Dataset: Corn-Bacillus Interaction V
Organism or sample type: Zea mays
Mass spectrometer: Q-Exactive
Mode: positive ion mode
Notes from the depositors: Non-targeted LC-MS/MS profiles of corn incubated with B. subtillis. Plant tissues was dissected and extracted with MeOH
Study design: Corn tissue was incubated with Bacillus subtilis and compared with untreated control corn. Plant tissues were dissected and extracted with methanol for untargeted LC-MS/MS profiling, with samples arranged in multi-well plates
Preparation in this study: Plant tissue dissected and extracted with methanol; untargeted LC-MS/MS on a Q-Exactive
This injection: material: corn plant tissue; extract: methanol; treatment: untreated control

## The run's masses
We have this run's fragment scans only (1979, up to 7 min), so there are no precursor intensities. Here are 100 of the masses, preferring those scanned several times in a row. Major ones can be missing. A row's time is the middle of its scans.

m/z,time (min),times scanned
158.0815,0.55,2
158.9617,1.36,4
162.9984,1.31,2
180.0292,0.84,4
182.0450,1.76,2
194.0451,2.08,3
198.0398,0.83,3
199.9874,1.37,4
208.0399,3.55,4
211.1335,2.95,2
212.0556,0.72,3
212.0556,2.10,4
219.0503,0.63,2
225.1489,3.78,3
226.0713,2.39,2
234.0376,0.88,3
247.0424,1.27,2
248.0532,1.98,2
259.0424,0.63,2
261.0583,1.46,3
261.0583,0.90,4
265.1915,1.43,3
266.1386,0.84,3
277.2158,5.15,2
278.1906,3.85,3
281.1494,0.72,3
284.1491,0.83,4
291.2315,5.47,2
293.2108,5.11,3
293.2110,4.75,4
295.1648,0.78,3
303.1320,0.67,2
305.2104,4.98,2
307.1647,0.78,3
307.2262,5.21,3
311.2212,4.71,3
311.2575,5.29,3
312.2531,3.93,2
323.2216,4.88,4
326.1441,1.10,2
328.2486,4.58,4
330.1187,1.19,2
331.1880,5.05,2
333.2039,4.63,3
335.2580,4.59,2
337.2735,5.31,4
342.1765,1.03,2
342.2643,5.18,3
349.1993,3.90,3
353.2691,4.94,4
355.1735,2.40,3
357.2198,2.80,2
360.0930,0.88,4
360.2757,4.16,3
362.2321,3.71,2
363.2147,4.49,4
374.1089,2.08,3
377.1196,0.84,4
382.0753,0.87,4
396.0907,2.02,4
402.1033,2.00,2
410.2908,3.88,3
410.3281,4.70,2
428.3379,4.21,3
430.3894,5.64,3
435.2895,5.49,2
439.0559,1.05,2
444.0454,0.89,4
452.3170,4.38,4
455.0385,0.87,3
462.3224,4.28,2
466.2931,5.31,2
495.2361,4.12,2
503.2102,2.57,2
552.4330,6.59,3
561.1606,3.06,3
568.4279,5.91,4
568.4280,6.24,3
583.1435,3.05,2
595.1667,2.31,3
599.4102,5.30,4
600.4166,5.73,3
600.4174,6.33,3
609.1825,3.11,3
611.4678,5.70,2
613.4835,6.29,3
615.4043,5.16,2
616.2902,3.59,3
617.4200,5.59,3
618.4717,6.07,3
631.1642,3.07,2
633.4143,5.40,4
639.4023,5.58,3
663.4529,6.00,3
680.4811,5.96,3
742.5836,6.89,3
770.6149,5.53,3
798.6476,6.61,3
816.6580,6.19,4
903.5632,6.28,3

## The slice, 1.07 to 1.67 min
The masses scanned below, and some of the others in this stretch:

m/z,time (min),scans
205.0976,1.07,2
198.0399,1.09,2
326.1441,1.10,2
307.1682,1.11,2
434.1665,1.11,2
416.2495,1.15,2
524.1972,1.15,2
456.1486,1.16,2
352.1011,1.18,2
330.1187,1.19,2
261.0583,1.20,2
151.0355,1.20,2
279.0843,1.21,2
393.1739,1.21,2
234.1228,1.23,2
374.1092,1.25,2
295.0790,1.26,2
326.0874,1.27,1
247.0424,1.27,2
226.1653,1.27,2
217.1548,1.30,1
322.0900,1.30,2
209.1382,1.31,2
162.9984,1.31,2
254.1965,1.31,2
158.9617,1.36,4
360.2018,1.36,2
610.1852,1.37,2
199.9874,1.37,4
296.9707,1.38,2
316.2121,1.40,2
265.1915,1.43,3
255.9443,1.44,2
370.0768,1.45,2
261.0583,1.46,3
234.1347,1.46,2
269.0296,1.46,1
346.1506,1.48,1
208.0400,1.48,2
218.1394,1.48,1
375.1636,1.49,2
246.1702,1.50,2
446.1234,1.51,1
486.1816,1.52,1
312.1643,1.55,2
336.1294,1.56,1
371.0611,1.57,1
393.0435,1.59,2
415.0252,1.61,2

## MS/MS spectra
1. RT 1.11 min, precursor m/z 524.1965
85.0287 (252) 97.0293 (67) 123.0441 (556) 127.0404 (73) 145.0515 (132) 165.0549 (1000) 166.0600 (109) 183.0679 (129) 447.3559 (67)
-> Likely formula C21H30O14 ([M+NH4]+, ion C21H34NO14+).
Peaks: 85.0287 = C4H5O2+; 97.0293 = C5H5O2+; 123.0441 = C7H7O2+; 165.0549 = C9H9O3+; 183.0679 = C12H9NO+•
Structure candidates for C21H30O14 [M+NH4]+, most likely first: Perseitol Heptaacetate, CC(=O)OCC(OC(C)=O)C(OC(C)=O)C(OC(C)=O)C(OC(C)=O)C(COC(C)=O)OC(C)=O (0.14); other (0.86)

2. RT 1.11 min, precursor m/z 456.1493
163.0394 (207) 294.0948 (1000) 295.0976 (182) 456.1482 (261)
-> Likely formula C18H27NO11 ([M+Na]+, ion C18H27NNaO11+). This ion alone may not settle the call.
Peaks: 163.0394 = C9H7O3+; 294.0948 = C12H17NNaO6+; 456.1482 = C18H27NNaO11+ precursor

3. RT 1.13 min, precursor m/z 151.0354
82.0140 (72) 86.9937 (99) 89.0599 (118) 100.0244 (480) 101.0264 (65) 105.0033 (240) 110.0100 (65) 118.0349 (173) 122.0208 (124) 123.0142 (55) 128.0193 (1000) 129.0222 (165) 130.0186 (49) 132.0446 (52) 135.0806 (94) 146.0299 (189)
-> Probably not a sample metabolite as such: magnesium adduct ion, MgC5H7N2O2+.

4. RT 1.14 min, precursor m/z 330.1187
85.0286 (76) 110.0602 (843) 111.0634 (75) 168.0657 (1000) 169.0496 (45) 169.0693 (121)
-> Likely formula C14H19NO8 ([M+H]+, ion C14H20NO8+).
Peaks: 85.0286 = C4H5O2+; 110.0602 = C6H8NO+; 168.0657 = C8H10NO3+; 169.0496 = C8H9O4+
Structure candidates for C14H19NO8 [M+H]+, most likely first: O=C(CO)Nc1ccccc1OC1OC(CO)C(O)C(O)C1O (in silico) (0.17); O=C(CO)Nc1ccc(OC2OC(CO)C(O)C(O)C2O)cc1 (in silico) (0.03); other (0.80)

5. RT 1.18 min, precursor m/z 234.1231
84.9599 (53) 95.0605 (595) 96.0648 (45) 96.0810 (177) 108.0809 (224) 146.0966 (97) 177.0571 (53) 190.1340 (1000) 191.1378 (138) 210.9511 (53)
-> Best ion formula, uncertain: C12H16N3O2+.
Peaks: 95.0605 = C5H7N2+; 96.0810 = C6H10N+; 108.0809 = C7H10N+; 146.0966 = C10H12N+; 190.1340 = C11H16N3+
Structure candidates for C12H15N3O2 [M+H]+, most likely first: Cc1ccc(C)n1C(Cc1cnc[nH]1)C(=O)O (0.41); Cc1cc(C(=O)O)c(C)n1CCc1cnc[nH]1 (0.09); other (0.50)

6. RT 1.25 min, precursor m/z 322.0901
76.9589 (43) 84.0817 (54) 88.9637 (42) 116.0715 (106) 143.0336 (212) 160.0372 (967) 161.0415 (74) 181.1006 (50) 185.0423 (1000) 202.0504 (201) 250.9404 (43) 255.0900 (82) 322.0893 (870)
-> Likely formula C13H17NO7 ([M+Na]+, ion C13H17NNaO7+).
Peaks: 84.0817 = C5H10N+; 116.0715 = C5H10NO2+; 143.0336 = C6H7O4+; 160.0372 = C7H7NNaO2+; 185.0423 = C6H10NaO5+; 202.0504 = C11H8NO3+; 322.0893 = C13H17NNaO7+ precursor
Structure candidates for C13H17NO7 [M+Na]+, most likely first: anthraniloyl-O-glucose, Nc1ccccc1C(=O)OC1OC(CO)C(O)C(O)C1O (0.36); O=C(O)c1ccccc1NC1OC(CO)C(O)C(O)C1O (0.07); other (0.57)

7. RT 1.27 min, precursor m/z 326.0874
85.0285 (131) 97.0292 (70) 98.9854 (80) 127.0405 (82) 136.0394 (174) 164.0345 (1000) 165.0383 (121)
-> Likely formula C14H15NO8 ([M+H]+, ion C14H16NO8+).
Peaks: 85.0285 = C4H5O2+; 97.0292 = C5H5O2+; 136.0394 = C7H6NO2+; 164.0345 = C8H6NO3+
Structure candidates, most likely first: DIBOA + O-Hex, O=C1C(OC2OC(CO)C(O)C(O)C2O)Oc2ccccc2N1O as [M+H-H2O]+ (0.06); O=C1Nc2c(OC3OC(CO)C(O)C(O)C3O)cccc2C1=O as [M+H]+ (in silico) (0.04); O=C1Nc2ccc(OC3OC(CO)C(O)C(O)C3O)cc2C1=O as [M+H]+ (in silico) (0.03); other (0.87)

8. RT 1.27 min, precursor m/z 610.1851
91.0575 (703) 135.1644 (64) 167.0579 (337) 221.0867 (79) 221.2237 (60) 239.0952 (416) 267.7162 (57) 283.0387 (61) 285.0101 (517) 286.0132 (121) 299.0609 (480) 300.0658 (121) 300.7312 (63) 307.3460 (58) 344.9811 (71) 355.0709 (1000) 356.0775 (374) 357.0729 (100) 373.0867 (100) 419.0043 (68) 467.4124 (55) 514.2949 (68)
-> Reads as siloxane background ion.

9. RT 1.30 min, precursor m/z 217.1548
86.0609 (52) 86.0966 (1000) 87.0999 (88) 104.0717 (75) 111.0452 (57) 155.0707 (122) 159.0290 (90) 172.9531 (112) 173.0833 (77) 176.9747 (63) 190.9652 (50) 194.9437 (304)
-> Likely formula C10H20N2O3 ([M+H]+, ion C10H21N2O3+).
Peaks: 86.0609 = C4H8NO+; 86.0966 = C5H12N+; 104.0717 = C4H10NO2+

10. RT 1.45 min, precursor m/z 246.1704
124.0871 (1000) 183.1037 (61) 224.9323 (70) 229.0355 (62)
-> Best ion formula, uncertain: C12H24NO4+. The call may need more than this one scan.

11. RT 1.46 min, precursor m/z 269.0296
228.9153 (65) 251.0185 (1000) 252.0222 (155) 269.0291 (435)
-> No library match. Ranked ion formulas (unconfirmed): C11H9O8+ 0.86. The first would be C11H8O8 as [M+H]+. Precursor loses H2O to 251.0185.

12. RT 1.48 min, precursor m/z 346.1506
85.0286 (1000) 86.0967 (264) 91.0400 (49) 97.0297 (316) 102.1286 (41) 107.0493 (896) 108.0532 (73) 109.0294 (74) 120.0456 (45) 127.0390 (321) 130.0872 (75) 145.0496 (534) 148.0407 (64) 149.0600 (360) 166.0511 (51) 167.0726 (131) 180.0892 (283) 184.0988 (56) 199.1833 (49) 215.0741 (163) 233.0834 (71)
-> Composition C15H24NO8+; not identified further. Class: Organooxygen compounds.
Peaks: 85.0286 = C4H5O2+; 91.0400 = C3H7O3+; 107.0493 = C7H7O+; 109.0294 = C6H5O2+; 127.0390 = C6H7O3+; 145.0496 = C6H9O4+; 149.0600 = C9H9O2+; 167.0726 = C12H9N+•

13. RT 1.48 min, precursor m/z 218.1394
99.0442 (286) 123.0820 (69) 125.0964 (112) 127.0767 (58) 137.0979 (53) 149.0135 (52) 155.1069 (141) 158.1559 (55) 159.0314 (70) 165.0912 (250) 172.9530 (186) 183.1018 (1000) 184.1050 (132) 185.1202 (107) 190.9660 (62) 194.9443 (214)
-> Likely formula C10H16O4 ([M+NH4]+, ion C10H20NO4+). A better scan would help confirm this.
Peaks: 99.0442 = C5H7O2+; 125.0964 = C8H13O+; 155.1069 = C9H15O2+; 165.0912 = C10H13O2+; 183.1018 = C10H15O3+

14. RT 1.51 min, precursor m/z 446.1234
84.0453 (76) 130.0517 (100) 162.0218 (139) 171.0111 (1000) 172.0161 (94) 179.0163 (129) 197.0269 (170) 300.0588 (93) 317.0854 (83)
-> Likely formula C17H23N3O9S ([M+H]+, ion C17H24N3O9S+). Class: Carboxylic acids and derivatives.
Peaks: 84.0453 = C4H6NO+; 162.0218 = C5H8NO3S+; 171.0111 = C7H7O3S+; 179.0163 = C9H7O2S+; 197.0269 = C9H9O3S+
Structure candidates for C17H23N3O9S [M+H]+, most likely first: COc1cc(O)cc(SCC(NC(=O)CCC(N)C(=O)O)C(=O)NCC(=O)O)c1O (0.07); Cc1c(O)cc(O)c(O)c1SCC(NC(=O)CCC(N)C(=O)O)C(=O)NCC(=O)O (in silico) (0.04); Cc1cc(O)c(O)c(O)c1SCC(NC(=O)CCC(N)C(=O)O)C(=O)NCC(=O)O (in silico) (0.04); Cc1c(SCC(NC(=O)CCC(N)C(=O)O)C(=O)NCC(=O)O)cc(O)c(O)c1O (in silico) (0.03); other (0.82)

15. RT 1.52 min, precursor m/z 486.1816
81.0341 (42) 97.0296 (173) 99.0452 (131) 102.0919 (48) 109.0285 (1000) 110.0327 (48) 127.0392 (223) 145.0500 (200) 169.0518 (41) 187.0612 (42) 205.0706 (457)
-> Likely formula C18H28O14 ([M+NH4]+, ion C18H32NO14+).
Peaks: 81.0341 = C5H5O+; 109.0285 = C6H5O2+; 127.0392 = C6H7O3+; 145.0500 = C6H9O4+; 187.0612 = C8H11O5+; 205.0706 = C8H13O6+
Structure candidates for C18H28O14 [M+NH4]+, most likely first: CC(=O)OCC1OC(OC2(COC(C)=O)OC(CO)C(O)C2O)C(O)C(OC(C)=O)C1O (0.06); CC(=O)OCC1OC(CO)(OC2OC(CO)C(O)C(OC(C)=O)C2O)C(O)C1OC(C)=O (0.05); CC(=O)OCC1OC(OC2(CO)OC(COC(C)=O)C(OC(C)=O)C2O)C(O)C(O)C1O (0.04); other (0.85)

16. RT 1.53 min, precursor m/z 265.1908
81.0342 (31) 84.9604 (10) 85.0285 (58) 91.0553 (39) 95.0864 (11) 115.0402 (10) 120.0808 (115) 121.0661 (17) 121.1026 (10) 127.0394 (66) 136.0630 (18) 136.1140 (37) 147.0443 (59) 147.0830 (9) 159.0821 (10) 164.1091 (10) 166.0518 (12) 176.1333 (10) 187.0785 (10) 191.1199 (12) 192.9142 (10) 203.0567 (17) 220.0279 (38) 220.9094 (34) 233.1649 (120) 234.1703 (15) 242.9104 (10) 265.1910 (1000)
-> Best ion formula, uncertain: C15H25N2O2+.
Peaks: 81.0342 = C5H5O+; 85.0285 = C4H5O2+; 91.0553 = C7H7+; 95.0864 = C7H11+; 120.0808 = C8H10N+; 136.0630 = C7H8N2O+•; 233.1649 = C14H21N2O+; 265.1910 = C15H25N2O2+ precursor

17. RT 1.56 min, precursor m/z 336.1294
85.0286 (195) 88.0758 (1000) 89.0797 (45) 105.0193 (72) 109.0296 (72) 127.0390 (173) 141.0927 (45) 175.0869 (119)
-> Best ion formula, uncertain: C13H22NO9+.
Peaks: 85.0286 = C4H5O2+; 88.0758 = C4H10NO+; 105.0193 = C3H5O4+; 127.0390 = C6H7O3+

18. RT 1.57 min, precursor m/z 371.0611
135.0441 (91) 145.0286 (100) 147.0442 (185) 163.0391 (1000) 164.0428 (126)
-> Likely formula C15H14O11 ([M+H]+, ion C15H15O11+).
Peaks: 135.0441 = C8H7O2+; 145.0286 = C9H5O2+; 147.0442 = C9H7O2+; 163.0391 = C9H7O3+
Structure candidates for C15H14O11 [M+H]+, most likely first: 2-O-Caffeoylhydroxycitric acid, O=C(O)CC(O)(C(=O)O)C(OC(=O)C=Cc1ccc(O)c(O)c1)C(=O)O (0.17); other (0.83)

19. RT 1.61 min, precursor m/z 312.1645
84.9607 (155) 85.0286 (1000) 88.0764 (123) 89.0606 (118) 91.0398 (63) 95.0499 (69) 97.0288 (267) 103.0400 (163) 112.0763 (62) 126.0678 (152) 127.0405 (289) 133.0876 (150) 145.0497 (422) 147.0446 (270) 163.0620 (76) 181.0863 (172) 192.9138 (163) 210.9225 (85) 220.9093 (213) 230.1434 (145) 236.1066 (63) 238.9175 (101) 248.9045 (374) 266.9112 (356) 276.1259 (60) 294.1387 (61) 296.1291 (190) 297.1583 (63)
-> Likely formula C12H22O8 ([M+NH4]+, ion C12H26NO8+). This ion alone may not settle the call.
Peaks: 85.0286 = C4H5O2+; 89.0606 = C4H9O2+; 91.0398 = C3H7O3+; 95.0499 = C6H7O+; 97.0288 = C5H5O2+; 103.0400 = C4H7O3+; 145.0497 = C6H9O4+; 147.0446 = C9H7O2+; 181.0863 = C10H13O3+

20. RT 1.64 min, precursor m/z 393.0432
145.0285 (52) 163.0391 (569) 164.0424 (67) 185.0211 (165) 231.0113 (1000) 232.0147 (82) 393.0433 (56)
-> Appears at about the same time as scan 18, and together they fit one molecule, C15H14O11, as [M+H]+ there and [M+Na]+ here. [M+Na]+ of C15H14O11; best candidate, uncertain: 2-O-Caffeoylhydroxycitric acid, O=C(O)CC(O)(C(=O)O)C(OC(=O)C=Cc1ccc(O)c(O)c1)C(=O)O.
Peaks: 145.0285 = C9H5O2+; 163.0391 = C9H7O3+; 185.0211 = C9H6NaO3+; 231.0113 = C6H8NaO8+; 393.0433 = C15H14NaO11+ precursor
Structure candidates for C15H14O11 [M+Na]+, most likely first: 2-O-Caffeoylhydroxycitric acid, O=C(O)CC(O)(C(=O)O)C(OC(=O)C=Cc1ccc(O)c(O)c1)C(=O)O (0.59); other (0.41)

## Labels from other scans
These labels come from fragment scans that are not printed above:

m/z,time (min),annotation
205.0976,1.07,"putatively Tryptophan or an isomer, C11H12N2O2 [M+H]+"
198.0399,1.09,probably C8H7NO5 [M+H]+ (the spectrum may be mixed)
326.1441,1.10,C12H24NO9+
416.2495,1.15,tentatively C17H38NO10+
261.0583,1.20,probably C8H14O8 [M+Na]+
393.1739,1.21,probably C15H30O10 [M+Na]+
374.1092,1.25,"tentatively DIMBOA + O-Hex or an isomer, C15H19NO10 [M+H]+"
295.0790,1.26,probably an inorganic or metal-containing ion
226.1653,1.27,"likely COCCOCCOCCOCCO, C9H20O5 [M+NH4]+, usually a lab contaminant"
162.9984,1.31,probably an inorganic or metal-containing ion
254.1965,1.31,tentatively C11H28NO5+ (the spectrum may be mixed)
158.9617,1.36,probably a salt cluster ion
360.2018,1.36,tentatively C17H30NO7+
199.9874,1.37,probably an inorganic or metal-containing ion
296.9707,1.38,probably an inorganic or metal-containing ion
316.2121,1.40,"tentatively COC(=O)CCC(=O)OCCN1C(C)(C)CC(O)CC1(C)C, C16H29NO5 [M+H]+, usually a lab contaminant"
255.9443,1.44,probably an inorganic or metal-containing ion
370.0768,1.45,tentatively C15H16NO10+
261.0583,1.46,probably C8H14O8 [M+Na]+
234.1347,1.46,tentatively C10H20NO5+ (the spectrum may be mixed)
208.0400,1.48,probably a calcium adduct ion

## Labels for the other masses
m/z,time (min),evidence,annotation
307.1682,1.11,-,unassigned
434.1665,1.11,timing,probably [M+H]+ of the molecule that gives 456.1486 (C18H27NO11)
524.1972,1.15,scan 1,probably C21H30O14 [M+NH4]+
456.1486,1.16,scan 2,probably C18H27NO11 [M+Na]+
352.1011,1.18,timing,probably [M+Na]+ of the molecule that gives 330.1187 (C14H19NO8)
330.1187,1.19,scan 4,probably C14H19NO8 [M+H]+
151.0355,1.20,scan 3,probably a magnesium adduct ion
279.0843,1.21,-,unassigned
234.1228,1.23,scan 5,tentatively C12H16N3O2+
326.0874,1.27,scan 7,probably C14H15NO8 [M+H]+
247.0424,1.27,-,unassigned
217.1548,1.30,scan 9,probably C10H20N2O3 [M+H]+
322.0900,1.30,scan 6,probably C13H17NO7 [M+Na]+
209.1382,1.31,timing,"probably [M+H]+ of the molecule that gives 226.1653 (likely COCCOCCOCCOCCO), usually a lab contaminant"
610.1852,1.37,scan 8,probably a siloxane background ion
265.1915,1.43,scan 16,tentatively C15H25N2O2+
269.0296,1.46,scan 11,unassigned
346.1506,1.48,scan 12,C15H24NO8+
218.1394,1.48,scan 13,probably C10H16O4 [M+NH4]+
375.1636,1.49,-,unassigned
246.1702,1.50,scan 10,tentatively C12H24NO4+
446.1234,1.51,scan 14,probably C17H23N3O9S [M+H]+
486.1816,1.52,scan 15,probably C18H28O14 [M+NH4]+
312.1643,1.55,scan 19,probably C12H22O8 [M+NH4]+
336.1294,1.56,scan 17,tentatively C13H22NO9+
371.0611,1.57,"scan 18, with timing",probably [M+H]+ of the molecule that gives 393.0435 (tentatively 2-O-Caffeoylhydroxycitric acid)
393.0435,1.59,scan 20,"tentatively 2-O-Caffeoylhydroxycitric acid, C15H14O11 [M+Na]+"
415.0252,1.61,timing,probably [M+2Na-H]+ of the molecule that gives 393.0435 (tentatively 2-O-Caffeoylhydroxycitric acid)

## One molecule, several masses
- At 1.16 min, 2 masses probably come from one molecule, C18H27NO11: 456.1486 [M+Na]+ and 434.1665 [M+H]+.
- At 1.19 min, 2 masses probably come from one molecule, C14H19NO8: 330.1187 [M+H]+ and 352.1011 [M+Na]+.
- At 1.27 min, 2 masses probably come from one molecule, likely COCCOCCOCCOCCO (C9H20O5), usually a lab contaminant: 226.1653 [M+NH4]+ and 209.1382 [M+H]+.
- At 1.59 min, 3 masses probably come from one molecule, tentatively 2-O-Caffeoylhydroxycitric acid (C15H14O11): 393.0435 [M+Na]+, 371.0611 [M+H]+ and 415.0252 [M+2Na-H]+.